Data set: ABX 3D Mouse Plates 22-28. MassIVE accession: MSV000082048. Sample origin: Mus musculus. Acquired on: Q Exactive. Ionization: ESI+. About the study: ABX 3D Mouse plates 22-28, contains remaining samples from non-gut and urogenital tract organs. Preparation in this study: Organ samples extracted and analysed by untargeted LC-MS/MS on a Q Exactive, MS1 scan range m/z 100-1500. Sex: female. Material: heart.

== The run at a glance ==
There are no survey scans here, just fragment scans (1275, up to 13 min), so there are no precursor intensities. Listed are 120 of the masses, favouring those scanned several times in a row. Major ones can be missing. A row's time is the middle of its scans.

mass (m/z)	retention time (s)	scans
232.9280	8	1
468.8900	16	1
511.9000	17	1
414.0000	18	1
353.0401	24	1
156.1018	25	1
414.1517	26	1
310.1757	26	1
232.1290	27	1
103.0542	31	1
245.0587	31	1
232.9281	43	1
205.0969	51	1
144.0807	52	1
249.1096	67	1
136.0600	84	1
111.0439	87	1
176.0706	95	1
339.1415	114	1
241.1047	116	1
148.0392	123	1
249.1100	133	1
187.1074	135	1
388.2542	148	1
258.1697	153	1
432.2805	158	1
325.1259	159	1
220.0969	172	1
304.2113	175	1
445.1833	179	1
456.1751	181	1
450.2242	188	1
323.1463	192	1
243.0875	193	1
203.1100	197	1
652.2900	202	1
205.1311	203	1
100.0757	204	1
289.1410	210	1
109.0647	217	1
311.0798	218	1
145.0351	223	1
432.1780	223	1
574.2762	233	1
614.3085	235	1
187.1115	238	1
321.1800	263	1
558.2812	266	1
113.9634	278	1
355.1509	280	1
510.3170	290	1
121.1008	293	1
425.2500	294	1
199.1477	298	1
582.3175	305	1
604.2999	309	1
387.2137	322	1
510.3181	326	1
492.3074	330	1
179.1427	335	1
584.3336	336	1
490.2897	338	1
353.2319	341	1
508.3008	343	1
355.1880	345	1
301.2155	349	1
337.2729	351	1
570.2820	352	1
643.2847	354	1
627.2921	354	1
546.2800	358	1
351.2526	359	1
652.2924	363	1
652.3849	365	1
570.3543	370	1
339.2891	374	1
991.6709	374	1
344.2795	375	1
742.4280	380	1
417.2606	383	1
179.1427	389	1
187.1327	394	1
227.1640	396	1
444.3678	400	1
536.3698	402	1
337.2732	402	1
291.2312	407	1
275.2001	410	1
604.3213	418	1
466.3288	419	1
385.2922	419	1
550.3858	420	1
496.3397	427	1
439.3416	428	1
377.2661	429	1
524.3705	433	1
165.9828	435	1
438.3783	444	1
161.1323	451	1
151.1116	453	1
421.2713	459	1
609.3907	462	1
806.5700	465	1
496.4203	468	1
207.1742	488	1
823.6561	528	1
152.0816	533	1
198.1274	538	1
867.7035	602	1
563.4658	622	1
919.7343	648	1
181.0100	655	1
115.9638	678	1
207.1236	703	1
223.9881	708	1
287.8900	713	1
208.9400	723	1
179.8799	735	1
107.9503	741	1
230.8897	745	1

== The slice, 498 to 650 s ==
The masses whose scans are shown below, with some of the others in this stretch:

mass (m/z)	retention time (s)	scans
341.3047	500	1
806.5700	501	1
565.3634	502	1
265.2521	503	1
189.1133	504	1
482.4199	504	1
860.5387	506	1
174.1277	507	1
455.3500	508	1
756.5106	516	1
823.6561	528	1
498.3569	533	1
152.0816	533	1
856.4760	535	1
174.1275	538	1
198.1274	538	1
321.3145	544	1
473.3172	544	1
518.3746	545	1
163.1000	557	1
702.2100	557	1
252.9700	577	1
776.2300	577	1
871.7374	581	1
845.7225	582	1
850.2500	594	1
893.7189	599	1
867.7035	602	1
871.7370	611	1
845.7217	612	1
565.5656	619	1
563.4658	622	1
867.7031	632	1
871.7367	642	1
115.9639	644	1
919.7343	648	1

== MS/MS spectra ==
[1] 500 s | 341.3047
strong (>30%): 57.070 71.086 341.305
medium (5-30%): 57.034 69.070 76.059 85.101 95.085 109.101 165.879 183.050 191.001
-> Ion formula C21H41O3+; adduct and structure open. Likely class: Glycerolipids.
Assigned peaks: 341.305 C21H41O3+ precursor | 109.101 C8H13+ | 95.085 C7H11+ | 85.101 C6H13+ | 71.086 C5H11+ | 69.070 C5H9+ | 57.070 C4H9+ | 57.034 C3H5O+

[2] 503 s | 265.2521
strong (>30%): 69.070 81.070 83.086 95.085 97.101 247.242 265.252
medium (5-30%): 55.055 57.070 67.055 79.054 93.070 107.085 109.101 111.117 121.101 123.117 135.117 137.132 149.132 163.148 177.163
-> Ion formula C18H33O+; adduct and structure open. Likely class: Fatty Acyls.
Assigned peaks: 265.252 C18H33O+ precursor | 247.242 C18H31+ (loss of H2O) | 177.163 C13H21+ (loss of C5H12O) | 163.148 C12H19+ (loss of C6H14O) | 149.132 C11H17+ (loss of C7H16O) | 137.132 C10H17+ (loss of C8H16O) | 135.117 C10H15+ (loss of C8H18O) | 123.117 C9H15+ (loss of C9H18O) | 121.101 C9H13+ (loss of C9H20O) | 111.117 C8H15+ (loss of C10H18O) | 109.101 C8H13+ (loss of C10H20O) | 107.085 C8H11+ (loss of C10H22O) | 97.101 C7H13+ (loss of C11H20O) | 95.085 C7H11+ (loss of C11H22O) | 93.070 C7H9+ (loss of C11H24O) | 83.086 C6H11+ (loss of C12H22O) | 81.070 C6H9+ (loss of C12H24O) | 79.054 C6H7+ (loss of C12H26O) | 69.070 C5H9+ (loss of C13H24O) | 67.055 C5H7+ (loss of C13H26O) | 57.070 C4H9+ | 55.055 C4H7+

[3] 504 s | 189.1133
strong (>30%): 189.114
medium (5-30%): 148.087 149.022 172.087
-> Ion formula C10H13N4+; adduct and structure open.
Assigned peaks: 189.114 C10H13N4+ precursor | 172.087 C10H10N3+ (loss of NH3) | 148.087 C8H10N3+ (loss of C2H3N)

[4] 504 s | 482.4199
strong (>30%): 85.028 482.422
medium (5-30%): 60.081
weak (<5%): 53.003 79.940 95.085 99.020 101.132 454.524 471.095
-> Ion formula C29H56NO4+; adduct and structure open. Likely class: Fatty Acyls.
Assigned peaks: 482.422 C29H56NO4+ precursor | 95.085 C7H11+ | 85.028 C4H5O2+ | 60.081 C3H10N+

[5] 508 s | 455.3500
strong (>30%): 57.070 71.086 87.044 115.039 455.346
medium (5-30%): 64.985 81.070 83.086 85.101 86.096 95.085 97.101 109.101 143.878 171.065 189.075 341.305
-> Small ions: 171.065 C8H11O4+, 115.039 C5H7O3+, 109.101 C8H13+, 97.101 C7H13+, 95.085 C7H11+, 87.044 C4H7O2+, 86.096 C5H12N+, 85.101 C6H13+, 83.086 C6H11+, 81.070 C6H9+, 71.086 C5H11+, 57.070 C4H9+. Candidate ion formulas, none certain: C30H47O3+ 0.35. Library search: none.

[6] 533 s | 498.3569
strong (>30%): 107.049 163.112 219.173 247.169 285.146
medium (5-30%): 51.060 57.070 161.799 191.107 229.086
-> C31H48NO4+; most likely C31H44O4 as [M+NH4]+. No structure assigned.
Assigned peaks: 247.169 C16H23O2+ | 229.086 C14H13O3+ | 219.173 C15H23O+ | 191.107 C12H15O2+ | 163.112 C11H15O+ | 107.049 C7H7O+ | 57.070 C4H9+

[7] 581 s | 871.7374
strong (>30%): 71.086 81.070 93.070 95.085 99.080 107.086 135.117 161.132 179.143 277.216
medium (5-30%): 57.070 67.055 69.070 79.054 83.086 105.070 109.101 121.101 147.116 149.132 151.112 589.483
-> C55H99O7+; most likely C55H98O7 as [M+H]+. No structure assigned. Likely class: Glycerolipids.
Assigned peaks: 589.483 C37H65O5+ | 277.216 C18H29O2+ | 179.143 C12H19O+ | 161.132 C12H17+ | 151.112 C10H15O+ | 149.132 C11H17+ | 147.116 C11H15+ | 135.117 C10H15+ | 121.101 C9H13+ | 109.101 C8H13+ | 107.086 C8H11+ | 105.070 C8H9+ | 99.080 C6H11O+ | 95.085 C7H11+ | 93.070 C7H9+ | 83.086 C6H11+ | 81.070 C6H9+ | 79.054 C6H7+ | 71.086 C5H11+ | 69.070 C5H9+ | 67.055 C5H7+ | 57.070 C4H9+

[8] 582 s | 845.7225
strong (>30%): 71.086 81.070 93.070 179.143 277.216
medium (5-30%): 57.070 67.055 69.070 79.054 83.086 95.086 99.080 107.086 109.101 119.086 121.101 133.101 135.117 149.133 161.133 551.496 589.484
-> Small ions: 161.133 C12H17+, 149.133 C11H17+, 135.117 C10H15+, 133.101 C10H13+, 121.101 C9H13+, 119.086 C9H11+, 109.101 C8H13+, 107.086 C8H11+, 99.080 C6H11O+, 95.086 C7H11+, 93.070 C7H9+, 83.086 C6H11+, 81.070 C6H9+, 79.054 C6H7+, 71.086 C5H11+, 69.070 C5H9+, 67.055 C5H7+, 57.070 C4H9+. No formula scored well. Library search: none.

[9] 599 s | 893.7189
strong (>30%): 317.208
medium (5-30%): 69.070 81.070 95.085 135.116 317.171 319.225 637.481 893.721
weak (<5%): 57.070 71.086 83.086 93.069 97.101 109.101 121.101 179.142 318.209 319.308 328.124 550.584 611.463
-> Tentative composition C55H98NaO7+.
Assigned peaks: 893.721 C55H98NaO7+ precursor | 637.481 C39H66NaO5+ | 611.463 C37H64NaO5+ | 319.225 C18H32NaO3+ | 317.208 C18H30NaO3+ | 317.171 C17H26NaO4+ | 179.142 C12H19O+ | 135.116 C10H15+ | 95.085 C7H11+ | 83.086 C6H11+ | 81.070 C6H9+ | 71.086 C5H11+ | 69.070 C5H9+

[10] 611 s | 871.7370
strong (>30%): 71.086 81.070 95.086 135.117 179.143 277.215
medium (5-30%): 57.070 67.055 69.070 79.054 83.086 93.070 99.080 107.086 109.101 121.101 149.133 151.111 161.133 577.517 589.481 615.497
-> C55H99O7+; most likely C55H98O7 as [M+H]+. No structure assigned. Likely class: Glycerolipids.
Assigned peaks: 615.497 C39H67O5+ | 589.481 C37H65O5+ | 577.517 C37H69O4+ | 277.215 C18H29O2+ | 179.143 C12H19O+ | 161.133 C12H17+ | 151.111 C10H15O+ | 149.133 C11H17+ | 135.117 C10H15+ | 121.101 C9H13+ | 109.101 C8H13+ | 107.086 C8H11+ | 99.080 C6H11O+ | 95.086 C7H11+ | 93.070 C7H9+ | 83.086 C6H11+ | 81.070 C6H9+ | 79.054 C6H7+ | 71.086 C5H11+ | 69.070 C5H9+ | 67.055 C5H7+ | 57.070 C4H9+

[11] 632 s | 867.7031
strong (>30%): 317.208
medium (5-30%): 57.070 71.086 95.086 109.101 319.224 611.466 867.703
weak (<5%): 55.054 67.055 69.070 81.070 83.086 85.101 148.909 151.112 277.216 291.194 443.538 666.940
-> Tentative composition C53H96NaO7+.
Assigned peaks: 867.703 C53H96NaO7+ precursor | 611.466 C37H64NaO5+ | 319.224 C18H32NaO3+ | 317.208 C18H30NaO3+ | 291.194 C16H28NaO3+ | 277.216 C18H29O2+ | 109.101 C8H13+ | 95.086 C7H11+ | 85.101 C6H13+ | 83.086 C6H11+ | 71.086 C5H11+ | 57.070 C4H9+

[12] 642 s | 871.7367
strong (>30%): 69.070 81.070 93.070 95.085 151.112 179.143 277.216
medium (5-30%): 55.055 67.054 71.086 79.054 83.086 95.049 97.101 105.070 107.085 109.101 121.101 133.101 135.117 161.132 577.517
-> Tentative composition C55H99O7+.
Assigned peaks: 577.517 C37H69O4+ | 277.216 C18H29O2+ | 179.143 C12H19O+ | 161.132 C12H17+ | 151.112 C10H15O+ | 135.117 C10H15+ | 133.101 C10H13+ | 121.101 C9H13+ | 109.101 C8H13+ | 107.085 C8H11+ | 105.070 C8H9+ | 97.101 C7H13+ | 95.085 C7H11+ | 95.049 C6H7O+ | 93.070 C7H9+ | 83.086 C6H11+ | 81.070 C6H9+ | 79.054 C6H7+ | 71.086 C5H11+ | 69.070 C5H9+ | 67.054 C5H7+ | 55.055 C4H7+

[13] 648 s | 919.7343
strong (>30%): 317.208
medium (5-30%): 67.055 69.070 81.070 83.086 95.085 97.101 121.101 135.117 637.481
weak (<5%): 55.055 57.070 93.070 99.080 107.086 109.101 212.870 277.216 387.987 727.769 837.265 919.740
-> Tentative composition C57H100NaO7+.
Assigned peaks: 919.740 C57H100NaO7+ precursor | 317.208 C18H30NaO3+ | 135.117 C10H15+ | 121.101 C9H13+ | 109.101 C8H13+ | 97.101 C7H13+ | 95.085 C7H11+ | 93.070 C7H9+ | 83.086 C6H11+ | 81.070 C6H9+ | 69.070 C5H9+ | 67.055 C5H7+

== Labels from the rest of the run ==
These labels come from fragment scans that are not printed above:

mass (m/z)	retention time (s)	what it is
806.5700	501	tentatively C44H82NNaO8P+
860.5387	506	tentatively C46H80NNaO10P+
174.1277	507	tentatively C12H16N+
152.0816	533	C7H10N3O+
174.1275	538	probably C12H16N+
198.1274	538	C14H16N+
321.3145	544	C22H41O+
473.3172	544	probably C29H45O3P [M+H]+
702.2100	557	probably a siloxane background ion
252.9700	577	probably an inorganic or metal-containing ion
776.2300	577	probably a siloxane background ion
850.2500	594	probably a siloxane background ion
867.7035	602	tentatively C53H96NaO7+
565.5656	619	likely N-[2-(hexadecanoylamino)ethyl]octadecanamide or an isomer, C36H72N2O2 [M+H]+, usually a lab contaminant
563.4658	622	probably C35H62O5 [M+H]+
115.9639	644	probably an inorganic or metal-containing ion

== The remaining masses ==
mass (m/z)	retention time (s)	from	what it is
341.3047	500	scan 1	C21H41O3+
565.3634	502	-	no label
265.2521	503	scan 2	C18H33O+
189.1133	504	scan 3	C10H13N4+
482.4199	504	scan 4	C29H56NO4+
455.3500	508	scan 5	no label
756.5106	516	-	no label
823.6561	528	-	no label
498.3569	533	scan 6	probably C31H44O4 [M+NH4]+
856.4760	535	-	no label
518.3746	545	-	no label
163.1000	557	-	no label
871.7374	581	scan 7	probably C55H98O7 [M+H]+
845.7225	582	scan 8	no label
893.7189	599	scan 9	tentatively C55H98NaO7+
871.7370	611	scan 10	probably C55H98O7 [M+H]+
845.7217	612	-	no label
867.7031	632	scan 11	tentatively C53H96NaO7+
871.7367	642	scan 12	tentatively C55H99O7+
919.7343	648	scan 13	tentatively C57H100NaO7+